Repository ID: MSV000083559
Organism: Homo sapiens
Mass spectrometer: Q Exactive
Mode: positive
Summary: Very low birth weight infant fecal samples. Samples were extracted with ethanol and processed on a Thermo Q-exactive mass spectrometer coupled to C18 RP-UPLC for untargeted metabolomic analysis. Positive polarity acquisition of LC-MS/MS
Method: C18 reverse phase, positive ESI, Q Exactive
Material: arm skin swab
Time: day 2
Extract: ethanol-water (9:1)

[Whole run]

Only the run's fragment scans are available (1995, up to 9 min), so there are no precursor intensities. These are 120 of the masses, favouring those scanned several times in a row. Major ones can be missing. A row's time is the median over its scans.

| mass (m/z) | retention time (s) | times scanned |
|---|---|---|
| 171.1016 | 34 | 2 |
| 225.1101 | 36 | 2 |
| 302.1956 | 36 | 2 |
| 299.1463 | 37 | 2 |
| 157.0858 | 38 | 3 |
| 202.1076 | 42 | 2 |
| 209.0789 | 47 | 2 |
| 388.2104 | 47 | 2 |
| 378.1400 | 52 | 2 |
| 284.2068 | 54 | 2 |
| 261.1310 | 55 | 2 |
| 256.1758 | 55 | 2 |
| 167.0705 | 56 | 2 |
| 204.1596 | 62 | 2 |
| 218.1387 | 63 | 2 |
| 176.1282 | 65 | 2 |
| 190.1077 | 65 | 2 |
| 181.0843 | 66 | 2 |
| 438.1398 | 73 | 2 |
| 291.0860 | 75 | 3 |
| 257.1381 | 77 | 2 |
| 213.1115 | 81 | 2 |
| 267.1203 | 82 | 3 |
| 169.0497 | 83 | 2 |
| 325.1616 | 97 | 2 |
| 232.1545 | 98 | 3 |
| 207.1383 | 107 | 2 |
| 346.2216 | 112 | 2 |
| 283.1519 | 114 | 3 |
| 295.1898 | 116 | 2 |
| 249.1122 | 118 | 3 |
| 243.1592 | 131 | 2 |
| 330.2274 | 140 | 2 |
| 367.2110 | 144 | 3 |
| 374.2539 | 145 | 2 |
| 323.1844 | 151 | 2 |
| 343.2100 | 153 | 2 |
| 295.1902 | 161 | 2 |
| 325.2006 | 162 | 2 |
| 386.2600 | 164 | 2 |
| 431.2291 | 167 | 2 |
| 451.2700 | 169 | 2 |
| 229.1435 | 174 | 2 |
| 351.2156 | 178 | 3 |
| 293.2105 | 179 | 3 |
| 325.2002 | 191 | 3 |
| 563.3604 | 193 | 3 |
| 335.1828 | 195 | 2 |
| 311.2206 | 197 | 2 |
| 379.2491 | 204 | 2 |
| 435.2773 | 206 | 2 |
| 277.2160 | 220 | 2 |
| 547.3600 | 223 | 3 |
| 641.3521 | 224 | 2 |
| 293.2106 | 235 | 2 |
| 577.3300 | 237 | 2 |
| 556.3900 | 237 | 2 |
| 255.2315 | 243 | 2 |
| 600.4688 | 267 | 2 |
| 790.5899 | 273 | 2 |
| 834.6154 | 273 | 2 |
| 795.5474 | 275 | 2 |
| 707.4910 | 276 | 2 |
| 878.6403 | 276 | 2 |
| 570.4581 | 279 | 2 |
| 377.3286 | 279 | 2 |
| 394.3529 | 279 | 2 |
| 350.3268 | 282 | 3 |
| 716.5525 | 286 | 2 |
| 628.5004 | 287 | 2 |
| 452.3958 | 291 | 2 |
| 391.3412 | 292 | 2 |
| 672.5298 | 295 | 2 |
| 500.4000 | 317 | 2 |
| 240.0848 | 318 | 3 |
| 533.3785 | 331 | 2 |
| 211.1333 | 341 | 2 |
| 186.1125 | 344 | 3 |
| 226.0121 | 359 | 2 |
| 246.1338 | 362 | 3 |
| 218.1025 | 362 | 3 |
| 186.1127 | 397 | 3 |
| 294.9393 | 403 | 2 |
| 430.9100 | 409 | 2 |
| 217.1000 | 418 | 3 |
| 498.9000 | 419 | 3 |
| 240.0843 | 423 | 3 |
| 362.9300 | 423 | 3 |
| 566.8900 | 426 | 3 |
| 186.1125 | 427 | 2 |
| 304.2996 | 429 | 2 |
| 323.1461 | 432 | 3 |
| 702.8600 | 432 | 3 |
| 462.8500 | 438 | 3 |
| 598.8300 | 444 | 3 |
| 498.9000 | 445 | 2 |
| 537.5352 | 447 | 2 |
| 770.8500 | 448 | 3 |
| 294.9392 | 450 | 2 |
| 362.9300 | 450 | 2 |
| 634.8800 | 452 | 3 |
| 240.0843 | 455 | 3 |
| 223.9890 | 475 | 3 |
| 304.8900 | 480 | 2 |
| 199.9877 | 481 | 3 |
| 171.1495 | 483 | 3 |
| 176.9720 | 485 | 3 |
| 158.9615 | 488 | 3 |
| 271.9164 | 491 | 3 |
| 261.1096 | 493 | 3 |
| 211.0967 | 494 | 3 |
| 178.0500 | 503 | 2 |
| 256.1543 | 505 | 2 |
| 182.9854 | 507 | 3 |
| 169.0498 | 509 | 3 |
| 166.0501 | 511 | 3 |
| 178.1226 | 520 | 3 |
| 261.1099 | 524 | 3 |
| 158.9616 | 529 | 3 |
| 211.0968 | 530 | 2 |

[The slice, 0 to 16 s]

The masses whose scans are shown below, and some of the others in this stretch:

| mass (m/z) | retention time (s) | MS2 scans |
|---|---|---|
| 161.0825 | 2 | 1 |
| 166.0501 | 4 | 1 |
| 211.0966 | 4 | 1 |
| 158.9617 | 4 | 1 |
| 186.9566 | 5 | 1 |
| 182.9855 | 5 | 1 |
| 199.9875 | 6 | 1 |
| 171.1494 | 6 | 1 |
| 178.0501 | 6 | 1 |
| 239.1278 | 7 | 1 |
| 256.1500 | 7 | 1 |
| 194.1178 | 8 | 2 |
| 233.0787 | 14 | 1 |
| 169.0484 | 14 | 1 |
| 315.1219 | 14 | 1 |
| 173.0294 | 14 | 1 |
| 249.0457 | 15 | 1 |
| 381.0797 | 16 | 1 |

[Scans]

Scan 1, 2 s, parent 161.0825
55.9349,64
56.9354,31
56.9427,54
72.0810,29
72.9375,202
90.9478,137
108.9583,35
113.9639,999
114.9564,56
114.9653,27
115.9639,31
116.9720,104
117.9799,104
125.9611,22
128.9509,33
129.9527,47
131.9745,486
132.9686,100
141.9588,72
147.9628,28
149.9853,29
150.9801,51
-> Likely inorganic or metal-containing ion. Confidence 0.80.

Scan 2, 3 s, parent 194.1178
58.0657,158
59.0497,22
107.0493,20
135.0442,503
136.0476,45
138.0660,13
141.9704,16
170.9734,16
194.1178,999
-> Neutral losses: C3H9N to 135.0442. Assigned ions: 135.0442 C8H7O2+, 59.0497 C3H7O+, 58.0657 C3H8N+. Tentatively (4-carboxyphenyl)methyl-trimethylazanium, C[N+](C)(C)Cc1ccc(C(=O)O)cc1 or a related isomer (C11H16NO2, [M]+). Confidence 0.52.
Structure candidates for C11H16NO2 [M]+, most likely first: 0.39 (4-carboxyphenyl)methyl-trimethylazanium, C[N+](C)(C)Cc1ccc(C(=O)O)cc1; 0.06 (3-carboxyphenyl)methyl-trimethylazanium, C[N+](C)(C)Cc1cccc(C(=O)O)c1; 0.55 something else

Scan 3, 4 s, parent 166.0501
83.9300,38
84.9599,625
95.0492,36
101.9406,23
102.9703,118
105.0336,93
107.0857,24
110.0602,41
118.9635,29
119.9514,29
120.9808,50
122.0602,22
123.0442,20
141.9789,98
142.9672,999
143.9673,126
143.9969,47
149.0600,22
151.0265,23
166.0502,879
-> Tentative composition C8H8NO3+. This scan alone may not settle the call. Some main peaks are unassigned, so the spectrum may be mixed.

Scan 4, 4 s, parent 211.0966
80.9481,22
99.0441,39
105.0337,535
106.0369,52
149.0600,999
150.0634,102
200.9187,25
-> Fragment formulas: 149.0600 C9H9O2+, 105.0337 C7H5O+. Tentatively 2-(2-Hydroxyethoxy)ethyl benzoate, O=C(OCCOCCO)c1ccccc1 or a related isomer (C11H14O4, [M+H]+). Confidence 0.52. Likely class: Benzene and substituted derivatives.
Structure candidates for C11H14O4 [M+H]+, most likely first: 0.44 2-(2-Hydroxyethoxy)ethyl benzoate, O=C(OCCOCCO)c1ccccc1; 0.56 something else

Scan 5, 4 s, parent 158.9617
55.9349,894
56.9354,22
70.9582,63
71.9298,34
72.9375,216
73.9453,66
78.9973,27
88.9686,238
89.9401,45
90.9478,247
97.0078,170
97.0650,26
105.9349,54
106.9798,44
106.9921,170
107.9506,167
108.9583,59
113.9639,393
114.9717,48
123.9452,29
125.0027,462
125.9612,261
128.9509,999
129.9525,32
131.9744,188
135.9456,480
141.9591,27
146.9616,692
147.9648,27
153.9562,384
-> Likely salt cluster ion. Confidence 0.80.

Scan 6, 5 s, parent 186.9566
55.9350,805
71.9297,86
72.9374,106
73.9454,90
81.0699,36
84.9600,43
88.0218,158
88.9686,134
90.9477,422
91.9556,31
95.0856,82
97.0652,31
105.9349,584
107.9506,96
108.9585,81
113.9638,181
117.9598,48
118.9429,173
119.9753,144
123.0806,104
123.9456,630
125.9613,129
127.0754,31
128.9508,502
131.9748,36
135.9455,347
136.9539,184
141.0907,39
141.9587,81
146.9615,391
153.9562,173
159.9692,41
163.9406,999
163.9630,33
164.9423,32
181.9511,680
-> Likely inorganic or metal-containing ion. Confidence 0.80.

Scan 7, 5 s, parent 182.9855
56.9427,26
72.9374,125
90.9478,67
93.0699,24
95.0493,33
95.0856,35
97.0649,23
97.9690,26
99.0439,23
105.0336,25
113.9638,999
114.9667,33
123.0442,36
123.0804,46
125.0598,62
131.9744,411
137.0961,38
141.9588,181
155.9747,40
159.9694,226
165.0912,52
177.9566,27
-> Likely inorganic or metal-containing ion. Confidence 0.80.

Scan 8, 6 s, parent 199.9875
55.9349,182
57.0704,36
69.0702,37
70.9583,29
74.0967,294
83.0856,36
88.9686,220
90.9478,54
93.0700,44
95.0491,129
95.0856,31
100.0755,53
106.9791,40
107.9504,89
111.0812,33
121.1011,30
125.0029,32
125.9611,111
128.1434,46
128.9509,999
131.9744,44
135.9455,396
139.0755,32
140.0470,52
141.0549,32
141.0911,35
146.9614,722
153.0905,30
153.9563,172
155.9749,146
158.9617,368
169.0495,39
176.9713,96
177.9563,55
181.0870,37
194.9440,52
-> Likely inorganic or metal-containing ion. Confidence 0.80.

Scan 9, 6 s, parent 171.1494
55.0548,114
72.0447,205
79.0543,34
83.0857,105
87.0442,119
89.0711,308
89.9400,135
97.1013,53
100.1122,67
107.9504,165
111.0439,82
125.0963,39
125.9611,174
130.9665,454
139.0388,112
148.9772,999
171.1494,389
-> Peaks explained: 100.1122 C6H14N+, 97.1013 C7H13+, 89.0711 C3H9N2O+, 83.0857 C6H11+, 72.0447 C3H6NO+, 55.0548 C4H7+. Tentative composition C9H19N2O+. Some main peaks are unassigned, so the spectrum may be mixed.

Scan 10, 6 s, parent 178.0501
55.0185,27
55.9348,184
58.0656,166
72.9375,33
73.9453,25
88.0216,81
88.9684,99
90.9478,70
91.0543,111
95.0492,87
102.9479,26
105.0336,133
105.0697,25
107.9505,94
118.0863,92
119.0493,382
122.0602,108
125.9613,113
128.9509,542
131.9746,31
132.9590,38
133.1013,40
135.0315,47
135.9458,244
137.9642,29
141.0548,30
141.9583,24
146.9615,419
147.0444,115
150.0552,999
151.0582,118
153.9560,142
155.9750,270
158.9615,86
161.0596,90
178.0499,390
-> Neutral losses: CO to 150.0552. Fragments: 150.0552 C8H8NO2+, 119.0493 C8H7O+, 105.0336 C7H5O+, 91.0543 C7H7+. Tentative composition C9H8NO3+.

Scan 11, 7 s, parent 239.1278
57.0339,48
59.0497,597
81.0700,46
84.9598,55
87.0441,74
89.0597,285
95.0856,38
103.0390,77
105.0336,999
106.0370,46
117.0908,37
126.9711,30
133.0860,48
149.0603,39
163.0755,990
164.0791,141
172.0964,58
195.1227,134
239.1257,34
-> Assigned ions: 163.0755 C10H11O2+, 105.0336 C7H5O+, 89.0597 C4H9O2+, 59.0497 C3H7O+. C13H19O4+; most likely C13H18O4 as [M+H]+. No structure assigned. Confidence 0.96.
Structure candidates for C13H18O4 [M+H]+, most likely first: 0.14 2-[2-(2-methoxyethoxy)ethoxy]-1-phenylethanone, COCCOCCOCC(=O)c1ccccc1; 0.09 1-(2-hydroxypropoxy)propan-2-yl benzoate, CC(O)COCC(C)OC(=O)c1ccccc1; 0.77 something else

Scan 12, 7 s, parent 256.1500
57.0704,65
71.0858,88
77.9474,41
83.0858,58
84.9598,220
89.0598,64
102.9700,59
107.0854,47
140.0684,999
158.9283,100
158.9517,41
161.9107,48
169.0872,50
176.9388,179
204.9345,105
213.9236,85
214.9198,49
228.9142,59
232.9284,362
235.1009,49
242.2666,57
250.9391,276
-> Fragments with one fitting formula: 89.0598 C4H9O2+, 83.0858 C6H11+, 71.0858 C5H11+, 57.0704 C4H9+.

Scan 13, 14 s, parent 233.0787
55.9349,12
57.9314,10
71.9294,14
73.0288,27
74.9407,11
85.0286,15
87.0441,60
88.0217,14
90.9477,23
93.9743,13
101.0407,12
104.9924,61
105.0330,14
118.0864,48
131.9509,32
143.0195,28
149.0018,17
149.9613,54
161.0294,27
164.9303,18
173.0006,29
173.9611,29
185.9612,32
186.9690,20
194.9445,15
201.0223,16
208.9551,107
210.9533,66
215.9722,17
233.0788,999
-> Tentative composition C11H14NaO4+. This scan alone may not settle the call.

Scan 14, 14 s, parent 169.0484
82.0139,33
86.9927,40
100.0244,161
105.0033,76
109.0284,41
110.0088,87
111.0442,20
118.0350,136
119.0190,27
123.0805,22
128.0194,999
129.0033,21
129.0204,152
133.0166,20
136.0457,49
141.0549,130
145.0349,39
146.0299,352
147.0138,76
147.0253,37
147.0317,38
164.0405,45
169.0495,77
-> Tentative composition C8H9O4+. This scan alone may not settle the call. Some main peaks are unassigned, so the spectrum may be mixed.

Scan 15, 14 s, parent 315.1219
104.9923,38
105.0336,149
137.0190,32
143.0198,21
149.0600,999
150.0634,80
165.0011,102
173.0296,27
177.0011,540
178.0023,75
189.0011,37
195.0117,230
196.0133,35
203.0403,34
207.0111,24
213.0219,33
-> Likely Diethylene glycol dibenzoate, O=C(OCCOCCOC(=O)c1ccccc1)c1ccccc1 (C18H18O5, [M+H]+). This scan alone may not settle the call. Confidence 0.72.
Structure candidates for C18H18O5 [M+H]+, most likely first: 0.72 Diethylene glycol dibenzoate, O=C(OCCOCCOC(=O)c1ccccc1)c1ccccc1; 0.28 something else

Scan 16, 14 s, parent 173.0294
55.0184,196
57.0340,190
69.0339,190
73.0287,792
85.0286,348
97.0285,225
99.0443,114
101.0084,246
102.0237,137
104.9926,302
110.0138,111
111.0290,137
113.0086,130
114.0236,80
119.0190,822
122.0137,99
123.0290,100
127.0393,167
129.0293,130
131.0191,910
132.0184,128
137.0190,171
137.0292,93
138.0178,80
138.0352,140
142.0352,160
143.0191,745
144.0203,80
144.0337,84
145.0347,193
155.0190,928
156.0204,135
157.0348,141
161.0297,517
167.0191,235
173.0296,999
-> Neutral losses: H2O to 155.0190, CO to 145.0347, CH2O to 143.0191, C2H2O to 131.0191.

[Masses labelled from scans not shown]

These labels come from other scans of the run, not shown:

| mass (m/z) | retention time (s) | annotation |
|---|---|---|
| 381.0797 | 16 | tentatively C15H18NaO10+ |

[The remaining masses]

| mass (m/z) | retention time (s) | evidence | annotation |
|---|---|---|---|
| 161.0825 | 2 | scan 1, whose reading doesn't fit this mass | not assigned |
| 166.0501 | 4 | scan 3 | tentatively C8H8NO3+ (the spectrum may be mixed) |
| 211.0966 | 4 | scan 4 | tentatively 2-(2-Hydroxyethoxy)ethyl benzoate or an isomer, C11H14O4 [M+H]+, usually a lab contaminant |
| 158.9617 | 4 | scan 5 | probably a salt cluster ion |
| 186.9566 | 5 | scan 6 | probably an inorganic or metal-containing ion |
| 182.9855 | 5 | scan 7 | probably an inorganic or metal-containing ion |
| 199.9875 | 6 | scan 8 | probably an inorganic or metal-containing ion |
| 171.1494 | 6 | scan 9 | tentatively C9H19N2O+ (the spectrum may be mixed) |
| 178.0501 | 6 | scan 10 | tentatively C9H8NO3+ |
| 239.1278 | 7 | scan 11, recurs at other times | probably C13H18O4 [M+H]+ (perhaps background, or a peak's tail) |
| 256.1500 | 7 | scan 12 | not assigned |
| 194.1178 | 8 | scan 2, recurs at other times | tentatively (4-carboxyphenyl)methyl-trimethylazanium or an isomer, C11H16NO2 [M]+, usually a lab contaminant (perhaps background, or a peak's tail) |
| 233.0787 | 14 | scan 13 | tentatively C11H14NaO4+ |
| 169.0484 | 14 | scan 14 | tentatively C8H9O4+ (the spectrum may be mixed) |
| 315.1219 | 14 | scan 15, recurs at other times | likely Diethylene glycol dibenzoate, C18H18O5 [M+H]+, usually a lab contaminant (perhaps background, or a peak's tail) |
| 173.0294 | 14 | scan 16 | not assigned |
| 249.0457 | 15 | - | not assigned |